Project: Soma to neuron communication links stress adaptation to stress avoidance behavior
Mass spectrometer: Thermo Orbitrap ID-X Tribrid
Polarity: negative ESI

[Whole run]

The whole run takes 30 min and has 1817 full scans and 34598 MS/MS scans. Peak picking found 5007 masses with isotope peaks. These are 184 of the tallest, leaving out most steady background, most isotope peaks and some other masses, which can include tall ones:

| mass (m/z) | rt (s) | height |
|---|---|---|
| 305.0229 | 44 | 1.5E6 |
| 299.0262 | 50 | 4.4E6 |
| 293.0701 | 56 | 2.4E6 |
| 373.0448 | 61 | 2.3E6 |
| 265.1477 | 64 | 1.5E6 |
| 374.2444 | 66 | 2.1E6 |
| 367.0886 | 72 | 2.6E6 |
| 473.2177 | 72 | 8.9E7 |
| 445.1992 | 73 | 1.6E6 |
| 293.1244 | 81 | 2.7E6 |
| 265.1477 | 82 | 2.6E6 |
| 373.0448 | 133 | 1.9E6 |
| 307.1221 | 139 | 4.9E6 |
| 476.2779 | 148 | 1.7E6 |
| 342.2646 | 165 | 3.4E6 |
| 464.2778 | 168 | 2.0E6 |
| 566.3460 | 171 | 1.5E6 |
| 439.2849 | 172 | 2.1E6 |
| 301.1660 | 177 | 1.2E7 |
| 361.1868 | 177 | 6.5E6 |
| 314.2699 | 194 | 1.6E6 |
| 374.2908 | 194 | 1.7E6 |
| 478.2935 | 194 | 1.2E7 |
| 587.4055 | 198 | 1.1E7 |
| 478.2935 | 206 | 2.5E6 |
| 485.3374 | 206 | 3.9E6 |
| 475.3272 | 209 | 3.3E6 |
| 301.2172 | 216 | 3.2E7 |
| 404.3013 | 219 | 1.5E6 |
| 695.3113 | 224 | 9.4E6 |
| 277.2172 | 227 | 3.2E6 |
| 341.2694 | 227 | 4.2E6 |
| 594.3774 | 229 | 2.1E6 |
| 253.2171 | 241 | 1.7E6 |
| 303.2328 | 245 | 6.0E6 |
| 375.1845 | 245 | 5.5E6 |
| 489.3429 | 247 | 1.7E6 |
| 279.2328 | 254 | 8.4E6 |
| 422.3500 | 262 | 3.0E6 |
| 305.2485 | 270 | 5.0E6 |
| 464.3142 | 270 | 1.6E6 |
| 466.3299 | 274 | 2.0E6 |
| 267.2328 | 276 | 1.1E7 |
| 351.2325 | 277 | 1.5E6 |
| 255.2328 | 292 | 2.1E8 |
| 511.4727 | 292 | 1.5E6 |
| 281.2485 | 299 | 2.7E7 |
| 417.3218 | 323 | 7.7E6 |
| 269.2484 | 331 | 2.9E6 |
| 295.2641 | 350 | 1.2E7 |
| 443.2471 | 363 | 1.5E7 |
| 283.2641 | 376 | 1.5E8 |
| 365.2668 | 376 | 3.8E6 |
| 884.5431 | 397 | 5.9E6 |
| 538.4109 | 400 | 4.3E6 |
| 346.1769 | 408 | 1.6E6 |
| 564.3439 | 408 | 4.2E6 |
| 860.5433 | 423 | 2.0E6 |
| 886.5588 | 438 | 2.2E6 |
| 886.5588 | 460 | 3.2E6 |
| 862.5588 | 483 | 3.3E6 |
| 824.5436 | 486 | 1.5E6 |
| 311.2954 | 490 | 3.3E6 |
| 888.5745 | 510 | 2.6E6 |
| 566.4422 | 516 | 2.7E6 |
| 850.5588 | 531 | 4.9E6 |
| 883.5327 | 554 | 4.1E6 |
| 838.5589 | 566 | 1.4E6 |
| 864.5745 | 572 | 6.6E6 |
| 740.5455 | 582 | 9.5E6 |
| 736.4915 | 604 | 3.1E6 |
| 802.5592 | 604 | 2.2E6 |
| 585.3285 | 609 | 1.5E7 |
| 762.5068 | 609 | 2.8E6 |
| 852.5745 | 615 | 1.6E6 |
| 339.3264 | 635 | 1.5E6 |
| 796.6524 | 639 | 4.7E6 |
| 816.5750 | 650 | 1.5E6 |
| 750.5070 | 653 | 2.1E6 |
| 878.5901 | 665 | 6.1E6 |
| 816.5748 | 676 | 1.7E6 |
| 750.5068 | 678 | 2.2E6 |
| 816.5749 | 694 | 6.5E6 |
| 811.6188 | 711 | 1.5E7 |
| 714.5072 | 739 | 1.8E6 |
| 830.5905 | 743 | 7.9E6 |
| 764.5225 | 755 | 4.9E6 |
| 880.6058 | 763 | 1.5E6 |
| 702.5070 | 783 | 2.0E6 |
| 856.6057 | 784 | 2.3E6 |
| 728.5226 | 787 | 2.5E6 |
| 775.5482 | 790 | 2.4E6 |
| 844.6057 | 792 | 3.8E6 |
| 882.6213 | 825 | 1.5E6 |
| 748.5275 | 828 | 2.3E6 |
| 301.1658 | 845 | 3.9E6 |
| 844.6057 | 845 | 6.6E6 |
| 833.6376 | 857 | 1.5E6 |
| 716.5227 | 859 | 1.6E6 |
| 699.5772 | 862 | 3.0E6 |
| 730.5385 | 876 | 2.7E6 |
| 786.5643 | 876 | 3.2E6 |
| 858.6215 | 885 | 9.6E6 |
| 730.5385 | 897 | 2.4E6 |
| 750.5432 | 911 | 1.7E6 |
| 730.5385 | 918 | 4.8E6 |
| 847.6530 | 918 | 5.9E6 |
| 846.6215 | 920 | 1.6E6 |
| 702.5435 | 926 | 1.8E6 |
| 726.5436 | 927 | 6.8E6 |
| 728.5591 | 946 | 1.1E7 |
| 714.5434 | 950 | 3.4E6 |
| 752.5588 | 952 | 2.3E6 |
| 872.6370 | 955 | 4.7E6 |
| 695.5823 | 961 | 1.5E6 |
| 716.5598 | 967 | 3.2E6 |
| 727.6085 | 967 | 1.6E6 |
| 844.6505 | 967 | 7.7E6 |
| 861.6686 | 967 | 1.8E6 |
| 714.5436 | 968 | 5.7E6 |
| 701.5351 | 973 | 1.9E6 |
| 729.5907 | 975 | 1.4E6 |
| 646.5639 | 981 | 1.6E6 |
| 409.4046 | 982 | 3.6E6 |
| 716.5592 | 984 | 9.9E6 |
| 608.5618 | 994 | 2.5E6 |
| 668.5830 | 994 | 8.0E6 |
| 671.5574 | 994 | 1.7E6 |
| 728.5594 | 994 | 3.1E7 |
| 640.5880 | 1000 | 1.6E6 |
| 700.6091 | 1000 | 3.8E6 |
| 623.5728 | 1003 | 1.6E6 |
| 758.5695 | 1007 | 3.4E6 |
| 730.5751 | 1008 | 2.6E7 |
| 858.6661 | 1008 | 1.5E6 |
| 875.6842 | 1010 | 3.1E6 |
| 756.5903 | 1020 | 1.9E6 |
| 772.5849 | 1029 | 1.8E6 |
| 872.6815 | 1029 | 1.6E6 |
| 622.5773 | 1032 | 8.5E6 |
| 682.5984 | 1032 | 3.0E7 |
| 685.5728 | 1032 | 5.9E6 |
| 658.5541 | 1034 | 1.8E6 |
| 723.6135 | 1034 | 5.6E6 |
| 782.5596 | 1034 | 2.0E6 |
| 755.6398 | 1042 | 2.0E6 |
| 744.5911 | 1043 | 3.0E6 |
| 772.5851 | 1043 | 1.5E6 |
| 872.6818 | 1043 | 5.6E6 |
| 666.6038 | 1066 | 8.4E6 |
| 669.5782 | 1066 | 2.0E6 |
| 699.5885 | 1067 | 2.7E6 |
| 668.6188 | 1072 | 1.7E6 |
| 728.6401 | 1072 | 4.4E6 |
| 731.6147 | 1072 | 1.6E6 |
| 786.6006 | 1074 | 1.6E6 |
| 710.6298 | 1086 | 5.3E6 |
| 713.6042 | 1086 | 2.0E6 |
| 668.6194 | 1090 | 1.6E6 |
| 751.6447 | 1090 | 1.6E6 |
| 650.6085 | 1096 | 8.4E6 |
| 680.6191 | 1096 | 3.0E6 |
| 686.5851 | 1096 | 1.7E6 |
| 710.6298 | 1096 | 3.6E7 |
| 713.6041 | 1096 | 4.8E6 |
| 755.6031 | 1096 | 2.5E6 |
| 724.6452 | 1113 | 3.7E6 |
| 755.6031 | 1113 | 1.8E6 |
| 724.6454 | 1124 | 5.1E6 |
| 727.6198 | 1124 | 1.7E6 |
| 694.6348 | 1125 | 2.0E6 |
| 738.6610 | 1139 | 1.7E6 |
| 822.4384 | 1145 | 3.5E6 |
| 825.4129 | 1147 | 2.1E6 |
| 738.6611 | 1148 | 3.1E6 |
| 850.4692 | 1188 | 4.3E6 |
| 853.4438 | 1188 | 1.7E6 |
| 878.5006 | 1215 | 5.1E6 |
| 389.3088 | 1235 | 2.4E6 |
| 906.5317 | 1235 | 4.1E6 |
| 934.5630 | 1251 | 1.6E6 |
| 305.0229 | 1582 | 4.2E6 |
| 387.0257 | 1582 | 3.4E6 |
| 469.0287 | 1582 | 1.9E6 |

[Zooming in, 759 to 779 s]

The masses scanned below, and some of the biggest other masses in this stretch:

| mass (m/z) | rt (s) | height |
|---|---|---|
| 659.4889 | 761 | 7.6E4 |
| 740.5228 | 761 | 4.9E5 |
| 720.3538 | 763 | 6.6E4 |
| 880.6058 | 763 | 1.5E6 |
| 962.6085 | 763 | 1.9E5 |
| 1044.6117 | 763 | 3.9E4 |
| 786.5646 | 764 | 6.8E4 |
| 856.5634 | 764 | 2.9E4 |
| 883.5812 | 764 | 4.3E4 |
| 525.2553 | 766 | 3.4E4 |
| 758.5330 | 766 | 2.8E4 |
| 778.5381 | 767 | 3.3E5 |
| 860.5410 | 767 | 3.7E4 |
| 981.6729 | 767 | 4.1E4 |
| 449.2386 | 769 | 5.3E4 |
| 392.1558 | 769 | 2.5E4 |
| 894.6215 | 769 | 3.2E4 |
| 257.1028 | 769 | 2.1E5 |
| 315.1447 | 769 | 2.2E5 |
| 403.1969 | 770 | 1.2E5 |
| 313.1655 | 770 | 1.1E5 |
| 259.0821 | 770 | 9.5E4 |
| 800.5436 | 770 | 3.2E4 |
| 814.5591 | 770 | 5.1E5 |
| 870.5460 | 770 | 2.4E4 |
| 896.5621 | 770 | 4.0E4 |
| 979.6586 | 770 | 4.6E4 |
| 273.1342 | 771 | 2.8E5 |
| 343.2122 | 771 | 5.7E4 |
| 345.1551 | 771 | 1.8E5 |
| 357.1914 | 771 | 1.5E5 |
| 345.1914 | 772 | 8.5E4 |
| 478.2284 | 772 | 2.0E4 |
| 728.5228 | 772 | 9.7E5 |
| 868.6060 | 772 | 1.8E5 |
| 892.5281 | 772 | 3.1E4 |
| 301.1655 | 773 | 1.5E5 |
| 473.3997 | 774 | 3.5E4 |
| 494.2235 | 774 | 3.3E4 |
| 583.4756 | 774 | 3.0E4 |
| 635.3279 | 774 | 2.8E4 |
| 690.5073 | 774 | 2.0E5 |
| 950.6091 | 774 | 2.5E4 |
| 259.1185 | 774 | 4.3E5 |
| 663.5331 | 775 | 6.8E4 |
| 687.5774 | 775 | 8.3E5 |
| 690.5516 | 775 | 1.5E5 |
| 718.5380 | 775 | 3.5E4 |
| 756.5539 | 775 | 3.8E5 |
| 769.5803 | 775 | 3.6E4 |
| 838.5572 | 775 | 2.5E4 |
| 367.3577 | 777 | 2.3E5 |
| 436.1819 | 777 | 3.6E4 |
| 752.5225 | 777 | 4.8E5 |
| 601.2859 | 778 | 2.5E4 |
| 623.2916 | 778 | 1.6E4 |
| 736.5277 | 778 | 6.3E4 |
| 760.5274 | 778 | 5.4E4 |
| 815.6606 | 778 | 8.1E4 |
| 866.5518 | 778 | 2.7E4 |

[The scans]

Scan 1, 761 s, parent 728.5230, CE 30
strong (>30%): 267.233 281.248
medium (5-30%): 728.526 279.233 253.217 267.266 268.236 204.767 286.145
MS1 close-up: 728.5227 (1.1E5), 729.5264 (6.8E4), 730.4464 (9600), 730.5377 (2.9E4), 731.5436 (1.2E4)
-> Tentative composition C40H75NO8P-.
Peaks: 253.217 C16H29O2-; 267.233 C17H31O2-; 279.233 C18H31O2-; 281.248 C18H33O2-; 286.145 C17H20NO3-; 728.526 C40H75NO8P- precursor

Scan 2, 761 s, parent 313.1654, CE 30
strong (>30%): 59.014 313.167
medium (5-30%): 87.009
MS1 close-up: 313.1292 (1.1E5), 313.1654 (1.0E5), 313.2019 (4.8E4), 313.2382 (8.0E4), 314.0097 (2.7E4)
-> The ion is C16H25O6-. Estimated probability 0.97.
Peaks: 59.014 C2H3O2-; 87.009 C3H3O3-; 313.167 C16H25O6- precursor

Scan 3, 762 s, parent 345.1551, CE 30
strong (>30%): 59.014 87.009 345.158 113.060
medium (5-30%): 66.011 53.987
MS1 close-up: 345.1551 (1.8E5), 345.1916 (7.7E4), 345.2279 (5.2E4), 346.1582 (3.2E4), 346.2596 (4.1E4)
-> Tentative composition C16H25O8-. Estimated probability 0.88.
Peaks: 59.014 C2H3O2-; 66.011 C4H2O-•; 87.009 C3H3O3-; 113.060 C6H9O2-; 345.158 C16H25O8- precursor

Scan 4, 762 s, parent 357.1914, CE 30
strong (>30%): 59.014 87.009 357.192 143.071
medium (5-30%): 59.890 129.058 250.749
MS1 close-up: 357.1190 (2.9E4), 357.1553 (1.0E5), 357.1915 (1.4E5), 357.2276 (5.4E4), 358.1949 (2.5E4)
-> The ion is C18H29O7-. Estimated probability 0.99.
Peaks: 59.014 C2H3O2-; 87.009 C3H3O3-; 143.071 C7H11O3-; 357.192 C18H29O7- precursor

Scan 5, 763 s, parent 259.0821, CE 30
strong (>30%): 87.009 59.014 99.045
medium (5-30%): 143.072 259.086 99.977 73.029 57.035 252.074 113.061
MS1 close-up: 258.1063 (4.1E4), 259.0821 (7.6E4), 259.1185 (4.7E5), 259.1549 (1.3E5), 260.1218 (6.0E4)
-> The ion is C11H15O7-. Estimated probability 0.99.
Peaks: 57.035 C3H5O-; 59.014 C2H3O2-; 73.029 C3H5O2-; 87.009 C3H3O3-; 99.045 C5H7O2-; 113.061 C6H9O2-; 143.072 C7H11O3-

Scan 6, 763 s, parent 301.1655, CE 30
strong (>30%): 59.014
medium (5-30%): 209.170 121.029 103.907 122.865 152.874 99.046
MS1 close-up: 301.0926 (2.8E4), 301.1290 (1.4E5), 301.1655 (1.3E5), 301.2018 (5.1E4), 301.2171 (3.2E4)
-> The ion is C15H25O6-. Estimated probability 0.99.
Peaks: 59.014 C2H3O2-; 99.046 C5H7O2-; 121.029 C7H5O2-

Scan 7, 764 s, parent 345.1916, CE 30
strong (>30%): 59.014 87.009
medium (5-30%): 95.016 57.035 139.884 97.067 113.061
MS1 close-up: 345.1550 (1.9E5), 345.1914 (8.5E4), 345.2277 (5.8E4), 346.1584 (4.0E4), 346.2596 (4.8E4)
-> The ion is C17H29O7-. Estimated probability 0.98.
Peaks: 57.035 C3H5O-; 59.014 C2H3O2-; 87.009 C3H3O3-; 97.067 C6H9O-; 113.061 C6H9O2-

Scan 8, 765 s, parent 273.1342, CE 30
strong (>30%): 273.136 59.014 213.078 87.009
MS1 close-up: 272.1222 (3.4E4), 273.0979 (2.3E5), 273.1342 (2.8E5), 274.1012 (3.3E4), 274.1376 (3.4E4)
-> The ion is C13H21O6-. Estimated probability 0.99.
Peaks: 59.014 C2H3O2-; 87.009 C3H3O3-; 213.078 C10H13O5- (loss of C3H8O); 273.136 C13H21O6- precursor

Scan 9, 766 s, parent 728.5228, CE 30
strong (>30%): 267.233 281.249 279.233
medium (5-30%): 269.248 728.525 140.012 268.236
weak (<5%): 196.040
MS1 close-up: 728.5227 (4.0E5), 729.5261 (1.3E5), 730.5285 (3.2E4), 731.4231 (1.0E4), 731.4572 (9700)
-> [M-H]- of PE 35:2, C40H76NO8P (rule-based lipid annotation). Sum composition; the individual chains are not resolved.
Peaks: 140.012 C2H7NO4P-; 267.233 C17H31O2-; 269.248 C17H33O2-; 279.233 C18H31O2-; 281.249 C18H33O2-; 728.525 C40H75NO8P- precursor

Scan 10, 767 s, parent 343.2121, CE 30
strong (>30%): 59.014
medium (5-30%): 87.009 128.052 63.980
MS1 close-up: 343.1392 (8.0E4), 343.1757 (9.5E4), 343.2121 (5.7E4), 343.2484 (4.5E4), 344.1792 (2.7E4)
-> The ion is C18H31O6-. Estimated probability 0.93.
Peaks: 59.014 C2H3O2-; 87.009 C3H3O3-

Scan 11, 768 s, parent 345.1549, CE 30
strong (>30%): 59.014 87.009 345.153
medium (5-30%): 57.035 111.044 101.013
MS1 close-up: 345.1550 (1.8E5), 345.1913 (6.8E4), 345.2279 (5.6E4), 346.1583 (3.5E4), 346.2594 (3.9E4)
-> The ion is C16H25O8-. Estimated probability 0.93.
Peaks: 57.035 C3H5O-; 59.014 C2H3O2-; 87.009 C3H3O3-; 111.044 C6H7O2-; 345.153 C16H25O8- precursor

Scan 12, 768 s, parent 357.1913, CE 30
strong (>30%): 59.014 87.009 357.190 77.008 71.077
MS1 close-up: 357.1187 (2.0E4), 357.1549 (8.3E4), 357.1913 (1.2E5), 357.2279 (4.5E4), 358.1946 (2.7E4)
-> The ion is C18H29O7-. Estimated probability 0.91.
Peaks: 59.014 C2H3O2-; 87.009 C3H3O3-; 357.190 C18H29O7- precursor

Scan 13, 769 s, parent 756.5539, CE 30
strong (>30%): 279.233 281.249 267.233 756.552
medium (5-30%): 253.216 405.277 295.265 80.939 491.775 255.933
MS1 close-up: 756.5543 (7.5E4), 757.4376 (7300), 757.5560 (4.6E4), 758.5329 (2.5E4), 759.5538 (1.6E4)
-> C42H79NO8P-; most likely C42H80NO8P as [M-H]-. No structure assigned. Estimated probability 0.98. Likely class: Glycerophospholipids.
Peaks: 267.233 C17H31O2-; 279.233 C18H31O2-; 281.249 C18H33O2-; 295.265 C19H35O2-; 405.277 C21H42O5P-; 756.552 C42H79NO8P- precursor

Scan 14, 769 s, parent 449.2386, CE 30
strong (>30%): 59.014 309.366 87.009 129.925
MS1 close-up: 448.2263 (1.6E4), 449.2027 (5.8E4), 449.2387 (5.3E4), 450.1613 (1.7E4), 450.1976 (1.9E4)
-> The ion is C21H37O10-. This ion alone may not settle the call. Estimated probability 0.94.
Peaks: 59.014 C2H3O2-; 87.009 C3H3O3-

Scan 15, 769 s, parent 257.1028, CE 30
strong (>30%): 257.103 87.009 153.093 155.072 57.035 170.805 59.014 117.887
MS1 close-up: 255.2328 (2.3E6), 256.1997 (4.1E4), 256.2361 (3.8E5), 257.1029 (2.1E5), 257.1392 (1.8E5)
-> The ion is C12H17O6-. Estimated probability 0.99.
Peaks: 57.035 C3H5O-; 59.014 C2H3O2-; 87.009 C3H3O3-; 153.093 C9H13O2-; 155.072 C8H11O3-; 257.103 C12H17O6- precursor

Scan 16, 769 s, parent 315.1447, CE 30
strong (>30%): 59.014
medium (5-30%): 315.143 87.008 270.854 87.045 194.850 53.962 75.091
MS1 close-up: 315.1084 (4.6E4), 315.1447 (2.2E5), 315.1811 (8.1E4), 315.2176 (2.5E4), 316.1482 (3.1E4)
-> The ion is C15H23O7-. Estimated probability 0.95.
Peaks: 59.014 C2H3O2-; 87.008 C3H3O3-; 87.045 C4H7O2-; 315.143 C15H23O7- precursor

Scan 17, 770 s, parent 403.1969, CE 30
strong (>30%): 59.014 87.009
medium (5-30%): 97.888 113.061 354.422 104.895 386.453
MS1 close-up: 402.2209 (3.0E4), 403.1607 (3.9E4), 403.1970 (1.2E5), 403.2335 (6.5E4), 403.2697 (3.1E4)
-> The ion is C19H31O9-. Estimated probability 0.96.
Peaks: 59.014 C2H3O2-; 87.009 C3H3O3-; 113.061 C6H9O2-

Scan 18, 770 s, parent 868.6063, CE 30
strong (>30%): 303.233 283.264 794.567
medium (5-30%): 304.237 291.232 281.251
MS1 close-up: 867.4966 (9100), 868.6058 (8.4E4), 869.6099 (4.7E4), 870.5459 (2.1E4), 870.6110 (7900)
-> The fragments point to phosphatidylcholine: PC 18:0_20:4, C46H84NO8P, [M+CH3COO]-.
Peaks: 283.264 C18H35O2-; 303.233 C20H31O2-

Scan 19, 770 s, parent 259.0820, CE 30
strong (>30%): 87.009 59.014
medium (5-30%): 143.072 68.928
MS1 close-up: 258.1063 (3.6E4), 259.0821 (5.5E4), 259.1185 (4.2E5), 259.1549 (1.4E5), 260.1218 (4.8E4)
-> The ion is C11H15O7-. Estimated probability 0.99.
Peaks: 59.014 C2H3O2-; 87.009 C3H3O3-; 143.072 C7H11O3-

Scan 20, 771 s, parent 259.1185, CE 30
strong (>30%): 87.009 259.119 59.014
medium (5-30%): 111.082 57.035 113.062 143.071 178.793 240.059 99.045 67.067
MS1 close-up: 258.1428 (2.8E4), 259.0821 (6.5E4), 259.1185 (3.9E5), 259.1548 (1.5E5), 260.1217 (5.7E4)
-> The ion is C12H19O6-. Estimated probability 1.00.
Peaks: 57.035 C3H5O-; 59.014 C2H3O2-; 87.009 C3H3O3-; 99.045 C5H7O2-; 111.082 C7H11O-; 113.062 C6H9O2-; 143.071 C7H11O3-; 259.119 C12H19O6- precursor

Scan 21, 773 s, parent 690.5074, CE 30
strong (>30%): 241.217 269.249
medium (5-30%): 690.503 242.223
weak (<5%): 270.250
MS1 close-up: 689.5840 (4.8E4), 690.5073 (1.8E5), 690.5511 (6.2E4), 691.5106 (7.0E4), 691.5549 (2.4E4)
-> The ion is C37H73NO8P-. Estimated probability 1.00. Likely class: Glycerophospholipids.
Peaks: 241.217 C15H29O2-; 269.249 C17H33O2-; 690.503 C37H73NO8P- precursor

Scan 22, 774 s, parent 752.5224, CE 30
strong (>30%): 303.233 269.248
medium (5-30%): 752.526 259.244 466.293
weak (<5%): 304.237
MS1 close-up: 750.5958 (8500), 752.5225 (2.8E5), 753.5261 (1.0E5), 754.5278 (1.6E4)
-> [M-H]- of PE 17:0_20:4, C42H76NO8P (rule-based lipid annotation). Chain lengths come from the fragments; sn-positions and double-bond positions are open.
Peaks: 259.244 C19H31-; 269.248 C17H33O2-; 303.233 C20H31O2-; 466.293 C22H45NO7P-; 752.526 C42H75NO8P- precursor

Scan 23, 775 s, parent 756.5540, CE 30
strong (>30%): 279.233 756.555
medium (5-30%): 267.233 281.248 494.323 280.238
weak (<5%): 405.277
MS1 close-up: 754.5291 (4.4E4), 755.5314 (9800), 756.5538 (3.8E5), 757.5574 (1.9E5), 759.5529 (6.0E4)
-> C42H79NO8P-; most likely C42H80NO8P as [M-H]-. No structure assigned. Estimated probability 0.95. Likely class: Glycerophospholipids.
Peaks: 267.233 C17H31O2-; 279.233 C18H31O2-; 281.248 C18H33O2-; 405.277 C21H42O5P-; 756.555 C42H79NO8P- precursor

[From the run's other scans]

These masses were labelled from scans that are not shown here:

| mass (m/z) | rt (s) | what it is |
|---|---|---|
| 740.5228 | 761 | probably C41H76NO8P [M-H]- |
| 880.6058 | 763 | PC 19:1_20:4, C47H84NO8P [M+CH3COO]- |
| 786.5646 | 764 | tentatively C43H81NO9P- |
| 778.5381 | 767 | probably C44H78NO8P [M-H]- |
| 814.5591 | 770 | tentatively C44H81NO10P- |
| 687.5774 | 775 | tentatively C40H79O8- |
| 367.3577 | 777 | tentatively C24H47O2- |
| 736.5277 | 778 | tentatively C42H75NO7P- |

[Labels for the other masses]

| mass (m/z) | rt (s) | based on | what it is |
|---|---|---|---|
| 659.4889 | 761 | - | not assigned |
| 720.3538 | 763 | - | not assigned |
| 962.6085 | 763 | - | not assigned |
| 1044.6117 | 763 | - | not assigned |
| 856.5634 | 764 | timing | probably [M+Cl]- of the molecule that gives 880.6058 (PC 19:1_20:4) |
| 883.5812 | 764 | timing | probably [M+NO3]- of the molecule that gives 880.6058 (PC 19:1_20:4) |
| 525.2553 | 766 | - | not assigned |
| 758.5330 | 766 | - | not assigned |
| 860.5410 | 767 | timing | probably [M-H+CH3COONa]- of the molecule that gives 778.5381 (C44H78NO8P) |
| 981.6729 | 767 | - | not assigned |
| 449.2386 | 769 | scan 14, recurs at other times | probably C21H37O10- (perhaps background, or a peak's tail) |
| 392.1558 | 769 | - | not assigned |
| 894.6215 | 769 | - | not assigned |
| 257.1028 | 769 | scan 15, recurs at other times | C12H17O6- (perhaps background, or a peak's tail) |
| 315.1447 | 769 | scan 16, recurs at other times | C15H23O7- (perhaps background, or a peak's tail) |
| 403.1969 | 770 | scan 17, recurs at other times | C19H31O9- (perhaps background, or a peak's tail) |
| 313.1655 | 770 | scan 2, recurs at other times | C16H25O6- (perhaps background, or a peak's tail) |
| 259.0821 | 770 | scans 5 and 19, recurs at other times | C11H15O7- (perhaps background, or a peak's tail) |
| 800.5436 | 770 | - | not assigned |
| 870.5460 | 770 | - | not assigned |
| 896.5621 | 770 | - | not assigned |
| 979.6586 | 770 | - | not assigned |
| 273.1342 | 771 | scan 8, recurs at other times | C13H21O6- (perhaps background, or a peak's tail) |
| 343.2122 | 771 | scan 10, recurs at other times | C18H31O6- (perhaps background, or a peak's tail) |
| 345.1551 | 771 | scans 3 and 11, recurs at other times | tentatively C16H25O8- (perhaps background, or a peak's tail) |
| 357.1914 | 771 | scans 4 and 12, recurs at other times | C18H29O7- (perhaps background, or a peak's tail) |
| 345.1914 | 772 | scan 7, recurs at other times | C17H29O7- (perhaps background, or a peak's tail) |
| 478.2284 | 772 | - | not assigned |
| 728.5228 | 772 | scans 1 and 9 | PE 35:2, C40H76NO8P [M-H]- |
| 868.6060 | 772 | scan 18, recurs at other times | PC 18:0_20:4, C46H84NO8P [M+CH3COO]- (perhaps background, or a peak's tail) |
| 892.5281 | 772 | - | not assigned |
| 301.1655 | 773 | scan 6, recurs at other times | C15H25O6- (perhaps background, or a peak's tail) |
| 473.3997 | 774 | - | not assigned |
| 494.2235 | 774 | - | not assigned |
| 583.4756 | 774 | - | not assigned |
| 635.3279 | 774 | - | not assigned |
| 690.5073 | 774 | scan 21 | C37H73NO8P- |
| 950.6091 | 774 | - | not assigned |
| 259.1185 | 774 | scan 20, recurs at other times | C12H19O6- (perhaps background, or a peak's tail) |
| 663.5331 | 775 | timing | probably [M+Cl]- of the molecule that gives 687.5774 (tentatively C38H76O6) |
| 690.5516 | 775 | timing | probably [M+NO3]- of the molecule that gives 687.5774 (tentatively C38H76O6) |
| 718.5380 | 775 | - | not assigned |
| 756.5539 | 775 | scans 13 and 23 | probably C42H80NO8P [M-H]- |
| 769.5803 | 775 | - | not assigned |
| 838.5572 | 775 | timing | probably [M-H+CH3COONa]- of the molecule that gives 756.5539 (C42H80NO8P) |
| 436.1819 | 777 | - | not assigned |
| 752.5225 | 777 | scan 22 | PE 17:0_20:4, C42H76NO8P [M-H]- |
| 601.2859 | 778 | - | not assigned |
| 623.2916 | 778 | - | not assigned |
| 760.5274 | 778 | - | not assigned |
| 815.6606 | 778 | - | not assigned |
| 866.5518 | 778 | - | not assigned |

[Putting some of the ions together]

- At 763 s, 3 masses probably come from one molecule, PC 19:1_20:4 (C47H84NO8P): 880.6058 [M+CH3COO]-, 856.5634 [M+Cl]- and 883.5812 [M+NO3]-.
- At 767 s, 2 masses probably come from one molecule, C44H78NO8P: 778.5381 [M-H]- and 860.5410 [M-H+CH3COONa]-.
- At 775 s, 2 masses probably come from one molecule, C42H80NO8P: 756.5539 [M-H]- and 838.5572 [M-H+CH3COONa]-.
- At 775 s, 3 masses probably come from one molecule, C38H76O6: 687.5774 [M+CH3COO]-, 663.5331 [M+Cl]- and 690.5516 [M+NO3]-.